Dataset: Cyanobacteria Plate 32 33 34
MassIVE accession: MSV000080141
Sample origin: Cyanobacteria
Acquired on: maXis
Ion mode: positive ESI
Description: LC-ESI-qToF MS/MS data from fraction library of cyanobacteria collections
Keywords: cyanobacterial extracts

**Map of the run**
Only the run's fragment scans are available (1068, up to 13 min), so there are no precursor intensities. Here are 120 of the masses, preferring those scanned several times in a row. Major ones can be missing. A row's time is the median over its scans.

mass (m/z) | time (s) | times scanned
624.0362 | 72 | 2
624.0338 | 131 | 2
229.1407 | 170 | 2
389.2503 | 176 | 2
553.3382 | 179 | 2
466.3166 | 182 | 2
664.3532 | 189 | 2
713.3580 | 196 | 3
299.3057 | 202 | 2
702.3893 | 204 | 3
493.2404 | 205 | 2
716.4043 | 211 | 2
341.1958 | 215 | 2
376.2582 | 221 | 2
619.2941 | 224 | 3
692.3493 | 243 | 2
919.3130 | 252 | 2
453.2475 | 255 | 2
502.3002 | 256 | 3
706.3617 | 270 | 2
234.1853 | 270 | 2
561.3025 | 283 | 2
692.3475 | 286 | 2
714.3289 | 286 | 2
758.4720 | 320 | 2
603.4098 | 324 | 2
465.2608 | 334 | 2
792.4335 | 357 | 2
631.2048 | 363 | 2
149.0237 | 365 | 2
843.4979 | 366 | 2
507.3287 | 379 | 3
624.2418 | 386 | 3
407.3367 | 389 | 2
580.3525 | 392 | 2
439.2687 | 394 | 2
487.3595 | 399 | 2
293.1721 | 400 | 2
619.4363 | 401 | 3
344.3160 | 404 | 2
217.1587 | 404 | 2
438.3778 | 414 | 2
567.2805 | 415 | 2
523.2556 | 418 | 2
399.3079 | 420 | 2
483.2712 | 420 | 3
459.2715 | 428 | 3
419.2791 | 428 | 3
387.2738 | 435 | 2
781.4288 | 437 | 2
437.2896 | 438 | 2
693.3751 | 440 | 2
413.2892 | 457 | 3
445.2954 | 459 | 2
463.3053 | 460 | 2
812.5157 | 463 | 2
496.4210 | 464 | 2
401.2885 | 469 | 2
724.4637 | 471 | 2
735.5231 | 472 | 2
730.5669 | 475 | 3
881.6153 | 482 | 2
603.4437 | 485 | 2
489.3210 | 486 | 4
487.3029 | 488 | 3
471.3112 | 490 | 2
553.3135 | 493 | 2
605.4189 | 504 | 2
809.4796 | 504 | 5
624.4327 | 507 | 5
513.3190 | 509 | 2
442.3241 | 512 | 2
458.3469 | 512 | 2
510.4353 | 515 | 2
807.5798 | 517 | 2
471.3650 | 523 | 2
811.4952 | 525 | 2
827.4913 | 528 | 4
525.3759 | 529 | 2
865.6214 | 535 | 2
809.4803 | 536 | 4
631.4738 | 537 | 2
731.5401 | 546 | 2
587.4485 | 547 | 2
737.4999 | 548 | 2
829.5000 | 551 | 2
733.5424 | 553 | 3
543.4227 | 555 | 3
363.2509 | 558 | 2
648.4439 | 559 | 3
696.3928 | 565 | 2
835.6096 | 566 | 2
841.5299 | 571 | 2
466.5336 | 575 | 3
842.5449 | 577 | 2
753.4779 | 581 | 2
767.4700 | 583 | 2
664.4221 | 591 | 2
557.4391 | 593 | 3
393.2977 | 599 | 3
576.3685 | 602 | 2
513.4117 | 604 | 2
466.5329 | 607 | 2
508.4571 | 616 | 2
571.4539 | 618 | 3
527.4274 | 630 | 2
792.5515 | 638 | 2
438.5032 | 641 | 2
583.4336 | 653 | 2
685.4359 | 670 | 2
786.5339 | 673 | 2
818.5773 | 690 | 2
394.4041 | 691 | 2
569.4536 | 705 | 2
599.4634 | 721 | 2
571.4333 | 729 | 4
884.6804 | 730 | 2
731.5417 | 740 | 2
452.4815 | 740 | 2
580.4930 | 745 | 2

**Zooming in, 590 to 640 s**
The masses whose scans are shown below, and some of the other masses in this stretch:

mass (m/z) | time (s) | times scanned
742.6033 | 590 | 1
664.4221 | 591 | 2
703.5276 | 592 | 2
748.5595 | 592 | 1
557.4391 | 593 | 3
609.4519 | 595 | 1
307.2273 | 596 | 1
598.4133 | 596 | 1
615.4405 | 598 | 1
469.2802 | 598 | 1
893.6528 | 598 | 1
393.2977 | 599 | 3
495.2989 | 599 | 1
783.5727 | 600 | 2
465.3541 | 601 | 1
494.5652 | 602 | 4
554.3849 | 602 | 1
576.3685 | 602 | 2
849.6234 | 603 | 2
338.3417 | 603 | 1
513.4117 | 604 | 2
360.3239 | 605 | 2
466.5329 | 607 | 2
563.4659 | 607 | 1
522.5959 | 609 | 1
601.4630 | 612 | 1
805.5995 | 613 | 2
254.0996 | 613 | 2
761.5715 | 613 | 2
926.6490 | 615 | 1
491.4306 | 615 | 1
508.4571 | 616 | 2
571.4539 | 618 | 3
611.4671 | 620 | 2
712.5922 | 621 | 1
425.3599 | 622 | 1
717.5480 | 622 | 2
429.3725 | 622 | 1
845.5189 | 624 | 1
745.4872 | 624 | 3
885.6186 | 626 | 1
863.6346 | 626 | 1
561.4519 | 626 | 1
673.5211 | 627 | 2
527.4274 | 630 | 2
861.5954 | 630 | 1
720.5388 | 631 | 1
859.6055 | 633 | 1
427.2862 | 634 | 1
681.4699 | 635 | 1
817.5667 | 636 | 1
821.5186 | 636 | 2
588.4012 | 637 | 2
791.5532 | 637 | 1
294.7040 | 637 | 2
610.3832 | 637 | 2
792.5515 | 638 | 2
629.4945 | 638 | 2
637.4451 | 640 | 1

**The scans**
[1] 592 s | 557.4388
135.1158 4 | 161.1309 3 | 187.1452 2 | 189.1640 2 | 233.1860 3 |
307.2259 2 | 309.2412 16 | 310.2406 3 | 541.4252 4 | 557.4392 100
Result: Formula: undetermined. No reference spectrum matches.

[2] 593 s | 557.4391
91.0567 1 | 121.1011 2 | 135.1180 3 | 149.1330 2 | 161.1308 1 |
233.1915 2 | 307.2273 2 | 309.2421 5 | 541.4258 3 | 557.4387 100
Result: Low-mass fragments fit 149.1330 C11H17+, 121.1011 C9H13+. Formula: undetermined. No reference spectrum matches.

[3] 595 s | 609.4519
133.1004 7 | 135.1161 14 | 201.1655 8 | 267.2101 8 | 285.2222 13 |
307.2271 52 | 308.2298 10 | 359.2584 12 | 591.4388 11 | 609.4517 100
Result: Ion formula probably C39H61O5+.
Peak assignments: 133.1004 = C10H13+; 135.1161 = C10H15+; 267.2101 = C20H27+; 285.2222 = C20H29O+; 307.2271 = C19H31O3+; 359.2584 = C23H35O3+; 591.4388 = C39H59O4+ (H2O lost); 609.4517 = precursor

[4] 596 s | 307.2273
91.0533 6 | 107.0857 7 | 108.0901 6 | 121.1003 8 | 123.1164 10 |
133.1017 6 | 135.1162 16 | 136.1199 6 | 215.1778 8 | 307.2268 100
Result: Ion formula C19H31O3+; adduct and structure open. This scan alone may not settle the call.

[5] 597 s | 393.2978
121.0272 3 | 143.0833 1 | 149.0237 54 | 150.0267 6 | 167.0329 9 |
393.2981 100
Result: Ion C22H42NaO4+, likely [M+Na]+ of C22H42O4; structure open.

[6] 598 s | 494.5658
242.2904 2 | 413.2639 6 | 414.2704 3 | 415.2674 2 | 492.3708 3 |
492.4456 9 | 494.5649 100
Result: Ion formula probably C34H72N+. This scan alone may not settle the call.

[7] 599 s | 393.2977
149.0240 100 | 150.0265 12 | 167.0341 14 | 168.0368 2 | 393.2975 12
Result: Ion C22H42NaO4+, likely [M+Na]+ of C22H42O4; structure open.

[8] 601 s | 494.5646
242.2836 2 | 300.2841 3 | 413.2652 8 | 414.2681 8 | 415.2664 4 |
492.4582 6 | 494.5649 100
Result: Ion formula probably C34H72N+. This scan alone may not settle the call.

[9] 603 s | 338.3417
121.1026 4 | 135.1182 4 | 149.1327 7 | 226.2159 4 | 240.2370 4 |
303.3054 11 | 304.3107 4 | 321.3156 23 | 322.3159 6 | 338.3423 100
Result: Tentatively the lipid FA 22:1 amide (C22H43NO, [M+H]+).
Peak assignments: 149.1327 = C11H17+; 226.2159 = C14H28NO+; 303.3054 = C22H39+ (H2O + NH3 lost); 321.3156 = C22H41O+ (NH3 lost); 338.3423 = precursor

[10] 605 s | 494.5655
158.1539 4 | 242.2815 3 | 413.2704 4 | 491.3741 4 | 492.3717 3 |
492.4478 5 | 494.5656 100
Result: Ion formula probably C34H72N+.

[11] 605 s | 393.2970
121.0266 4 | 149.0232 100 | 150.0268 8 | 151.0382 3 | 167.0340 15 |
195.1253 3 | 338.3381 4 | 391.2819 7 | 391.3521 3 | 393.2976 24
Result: Ion C22H42NaO4+, likely [M+Na]+ of C22H42O4; structure open.

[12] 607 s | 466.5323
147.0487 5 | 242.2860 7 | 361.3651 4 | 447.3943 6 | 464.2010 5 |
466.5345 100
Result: Ion formula probably C32H68N+. This scan alone may not settle the call.

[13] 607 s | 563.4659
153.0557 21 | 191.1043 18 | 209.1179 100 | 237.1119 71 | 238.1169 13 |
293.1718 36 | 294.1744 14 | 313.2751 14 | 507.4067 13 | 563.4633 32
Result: Formula candidates: C33H64NaO5+ 0.09. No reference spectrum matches.

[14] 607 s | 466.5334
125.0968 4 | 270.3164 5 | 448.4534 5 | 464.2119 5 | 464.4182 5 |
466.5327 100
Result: Ion formula C32H68N+; adduct and structure open. This scan alone may not settle the call.

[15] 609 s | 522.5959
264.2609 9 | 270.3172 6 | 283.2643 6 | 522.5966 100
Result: Ion formula probably C36H76N+.

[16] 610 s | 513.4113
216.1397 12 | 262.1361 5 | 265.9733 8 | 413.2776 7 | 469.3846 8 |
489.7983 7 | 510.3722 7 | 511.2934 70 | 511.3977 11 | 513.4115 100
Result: Ion formula C28H58NaO6+; adduct and structure open. This ion alone may not settle the call.

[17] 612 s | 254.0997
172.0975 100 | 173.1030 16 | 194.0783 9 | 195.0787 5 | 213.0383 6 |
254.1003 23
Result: Ion C10H17NNaO5+, likely [M+Na]+ of C10H17NO5; structure open.
Peak assignments: 172.0975 = C8H14NO3+ (C2H3NaO2 lost); 194.0783 = C8H13NNaO3+ (C2H4O2 lost); 254.1003 = precursor
Candidates for C10H17NO5 [M+Na]+, with the chance of each: 2-[acetyl(2-acetyloxyethyl)amino]ethyl acetate, CC(=O)OCCN(CCOC(C)=O)C(C)=O, p=42%; (2-acetamido-3-acetyloxybutyl) acetate, CC(=O)NC(COC(C)=O)C(C)OC(C)=O, p=4%; CC(=O)OCC(COC(C)=O)N(C)C(C)=O (in silico), p=3%; not listed, p=51%

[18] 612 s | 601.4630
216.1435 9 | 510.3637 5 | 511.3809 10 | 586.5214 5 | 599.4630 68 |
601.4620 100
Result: Ion formula probably C32H66NaO8+. This ion alone may not settle the call.

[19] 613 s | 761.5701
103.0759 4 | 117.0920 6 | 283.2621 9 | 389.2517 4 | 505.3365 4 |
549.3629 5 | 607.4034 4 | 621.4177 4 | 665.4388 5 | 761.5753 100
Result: Low-mass fragments fit 117.0920 C6H13O2+, 103.0759 C5H11O2+. Formula: undetermined. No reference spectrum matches.

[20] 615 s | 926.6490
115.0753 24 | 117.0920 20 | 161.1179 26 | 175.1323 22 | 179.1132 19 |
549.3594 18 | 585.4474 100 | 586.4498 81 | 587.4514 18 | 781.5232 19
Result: Low-mass fragments fit 161.1179 C8H17O3+, 117.0920 C6H13O2+. Formula: undetermined. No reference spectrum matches.

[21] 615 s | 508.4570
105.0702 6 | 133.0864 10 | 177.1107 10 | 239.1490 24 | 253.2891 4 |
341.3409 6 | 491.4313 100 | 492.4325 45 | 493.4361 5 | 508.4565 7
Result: Ion C28H62NO6+, likely [M+NH4]+ of C28H58O6; structure open.
Peak assignments: 105.0702 = C8H9+; 239.1490 = C10H23O6+; 253.2891 = C18H37+; 491.4313 = C28H59O6+ (NH3 lost); 508.4565 = precursor
Candidates for C28H58O6 [M+NH4]+, with the chance of each: 2-[2-[2-[2-(2-octadecoxyethoxy)ethoxy]ethoxy]ethoxy]ethanol, CCCCCCCCCCCCCCCCCCOCCOCCOCCOCCOCCO, p=44%; not listed, p=56%

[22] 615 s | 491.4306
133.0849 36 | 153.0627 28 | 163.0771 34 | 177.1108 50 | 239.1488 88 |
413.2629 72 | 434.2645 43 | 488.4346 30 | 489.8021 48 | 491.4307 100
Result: Appears at about the same time as scan 21, and the two masses fit one molecule, C28H58O6, as [M+NH4]+ there and [M+H]+ here. The ion is then C28H59O6+.

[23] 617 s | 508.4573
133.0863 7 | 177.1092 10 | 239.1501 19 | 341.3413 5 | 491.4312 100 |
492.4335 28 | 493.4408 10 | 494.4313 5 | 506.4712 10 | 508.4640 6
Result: Precursor loses NH3 to 491.4312. Low-mass fragments fit 133.0863 C6H13O3+. Formula: undetermined. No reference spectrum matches.

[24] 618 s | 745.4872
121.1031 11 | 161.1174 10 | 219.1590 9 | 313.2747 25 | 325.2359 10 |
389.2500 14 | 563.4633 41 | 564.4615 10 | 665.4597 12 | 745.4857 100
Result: Formula: undetermined. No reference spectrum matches.

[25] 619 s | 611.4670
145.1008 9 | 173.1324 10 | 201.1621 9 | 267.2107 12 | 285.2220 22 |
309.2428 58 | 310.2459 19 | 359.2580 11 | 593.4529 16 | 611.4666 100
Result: Ion formula probably C39H63O5+.
Peak assignments: 145.1008 = C11H13+; 173.1324 = C13H17+; 267.2107 = C20H27+; 285.2220 = C20H29O+; 309.2428 = C19H33O3+; 359.2580 = C23H35O3+; 593.4529 = C39H61O4+ (H2O lost); 611.4666 = precursor

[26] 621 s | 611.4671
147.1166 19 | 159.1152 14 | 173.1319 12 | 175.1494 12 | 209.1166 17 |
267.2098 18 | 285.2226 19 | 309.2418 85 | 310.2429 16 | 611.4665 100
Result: Ion formula probably C39H63O5+.
Peak assignments: 147.1166 = C11H15+; 173.1319 = C13H17+; 209.1166 = C12H17O3+; 267.2098 = C20H27+; 285.2226 = C20H29O+; 309.2418 = C19H33O3+; 611.4665 = precursor

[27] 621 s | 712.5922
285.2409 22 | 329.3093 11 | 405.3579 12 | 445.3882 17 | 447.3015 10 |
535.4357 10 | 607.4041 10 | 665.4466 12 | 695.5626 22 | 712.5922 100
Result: Precursor loses NH3 to 695.5626. Formula: undetermined. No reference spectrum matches.

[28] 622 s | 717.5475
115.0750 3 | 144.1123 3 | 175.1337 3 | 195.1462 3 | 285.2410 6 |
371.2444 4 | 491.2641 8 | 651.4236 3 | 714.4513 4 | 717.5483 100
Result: Low-mass fragments fit 144.1123 C6H14N3O+. Formula: undetermined. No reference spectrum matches.

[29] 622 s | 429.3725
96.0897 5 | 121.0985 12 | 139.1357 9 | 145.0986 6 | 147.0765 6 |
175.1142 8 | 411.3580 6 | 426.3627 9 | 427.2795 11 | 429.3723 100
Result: Ion formula probably C29H49O2+.

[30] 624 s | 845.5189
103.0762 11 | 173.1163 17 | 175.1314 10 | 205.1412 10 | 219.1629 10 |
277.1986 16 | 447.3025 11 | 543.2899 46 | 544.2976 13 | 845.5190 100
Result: Ion formula probably C49H74NaO10+. This scan alone may not settle the call.
Peak assignments: 103.0762 = C5H11O2+; 173.1163 = C9H17O3+; 543.2899 = C29H44NaO8+; 544.2976 = C29H45NaO8+•; 845.5190 = precursor

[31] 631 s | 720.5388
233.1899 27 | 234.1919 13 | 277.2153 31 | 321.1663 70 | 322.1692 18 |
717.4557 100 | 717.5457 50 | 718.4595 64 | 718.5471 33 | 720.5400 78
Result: Formula: undetermined. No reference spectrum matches.

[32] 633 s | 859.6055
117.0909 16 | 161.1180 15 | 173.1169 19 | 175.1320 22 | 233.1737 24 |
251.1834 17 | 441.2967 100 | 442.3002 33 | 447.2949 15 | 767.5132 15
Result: Ion formula C52H84NaO8+; adduct and structure open. This scan alone may not settle the call.
Peak assignments: 117.0909 = C6H13O2+; 161.1180 = C8H17O3+; 173.1169 = C9H17O3+; 175.1320 = C9H19O3+; 233.1737 = C12H25O4+

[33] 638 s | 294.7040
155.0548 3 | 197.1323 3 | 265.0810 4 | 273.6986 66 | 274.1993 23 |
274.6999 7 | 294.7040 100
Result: Reads as inorganic or metal-containing ion. This scan alone may not settle the call.

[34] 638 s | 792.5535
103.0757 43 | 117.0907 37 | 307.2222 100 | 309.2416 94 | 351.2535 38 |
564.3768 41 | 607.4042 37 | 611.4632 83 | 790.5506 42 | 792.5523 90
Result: Ion formula probably C45H79NO8P+. This scan alone may not settle the call.
Peak assignments: 103.0757 = C5H11O2+; 117.0907 = C6H13O2+; 309.2416 = C19H33O3+; 351.2535 = C21H35O4+

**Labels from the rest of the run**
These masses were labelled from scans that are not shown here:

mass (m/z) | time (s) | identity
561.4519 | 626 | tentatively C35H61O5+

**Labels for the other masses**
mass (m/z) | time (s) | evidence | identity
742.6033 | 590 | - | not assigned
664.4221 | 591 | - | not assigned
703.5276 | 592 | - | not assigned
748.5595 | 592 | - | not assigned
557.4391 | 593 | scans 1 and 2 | not assigned
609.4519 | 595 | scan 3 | tentatively C39H61O5+
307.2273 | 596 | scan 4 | probably C19H31O3+
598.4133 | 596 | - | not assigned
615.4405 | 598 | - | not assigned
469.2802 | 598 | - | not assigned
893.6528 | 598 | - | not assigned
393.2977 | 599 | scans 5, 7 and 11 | probably C22H42O4 [M+Na]+
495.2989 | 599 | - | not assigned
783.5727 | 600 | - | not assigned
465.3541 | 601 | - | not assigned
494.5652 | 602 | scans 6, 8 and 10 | tentatively C34H72N+
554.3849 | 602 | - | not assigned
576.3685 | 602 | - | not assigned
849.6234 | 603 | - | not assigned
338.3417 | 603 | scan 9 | tentatively FA 22:1 amide, C22H43NO [M+H]+, usually a lab contaminant
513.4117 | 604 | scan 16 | probably C28H58NaO6+
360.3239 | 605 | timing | probably [M+Na]+ of the molecule that gives 338.3417 (tentatively FA 22:1 amide), usually a lab contaminant
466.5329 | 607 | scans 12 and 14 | tentatively C32H68N+
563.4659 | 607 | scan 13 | not assigned
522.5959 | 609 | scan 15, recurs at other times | tentatively C36H76N+ (perhaps background, or a peak's tail)
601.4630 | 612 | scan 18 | tentatively C32H66NaO8+
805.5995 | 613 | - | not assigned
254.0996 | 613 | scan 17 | probably C10H17NO5 [M+Na]+
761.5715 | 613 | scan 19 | not assigned
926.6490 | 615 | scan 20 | not assigned
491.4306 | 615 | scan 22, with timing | probably [M+H]+ of the molecule that gives 508.4571 (C28H58O6)
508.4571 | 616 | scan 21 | probably C28H58O6 [M+NH4]+
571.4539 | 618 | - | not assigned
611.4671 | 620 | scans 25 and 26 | tentatively C39H63O5+
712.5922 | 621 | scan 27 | not assigned
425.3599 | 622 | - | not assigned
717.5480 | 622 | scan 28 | not assigned
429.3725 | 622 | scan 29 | tentatively C29H49O2+
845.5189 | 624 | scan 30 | tentatively C49H74NaO10+
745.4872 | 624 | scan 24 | not assigned
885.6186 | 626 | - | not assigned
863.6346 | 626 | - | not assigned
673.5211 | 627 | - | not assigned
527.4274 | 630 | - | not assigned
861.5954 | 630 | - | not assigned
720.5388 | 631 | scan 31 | not assigned
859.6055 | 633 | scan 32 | probably C52H84NaO8+
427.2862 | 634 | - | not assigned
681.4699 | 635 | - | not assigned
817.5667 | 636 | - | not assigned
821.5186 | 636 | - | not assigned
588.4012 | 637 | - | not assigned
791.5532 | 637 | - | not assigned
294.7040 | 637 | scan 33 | probably an inorganic or metal-containing ion
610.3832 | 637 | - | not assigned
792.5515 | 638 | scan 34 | tentatively C45H79NO8P+
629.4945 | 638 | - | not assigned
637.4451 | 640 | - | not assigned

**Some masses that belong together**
- At 603 s, 2 masses probably come from one molecule, tentatively FA 22:1 amide (C22H43NO), usually a lab contaminant: 338.3417 [M+H]+ and 360.3239 [M+Na]+.
- At 616 s, 2 masses probably come from one molecule, C28H58O6: 508.4571 [M+NH4]+ and 491.4306 [M+H]+.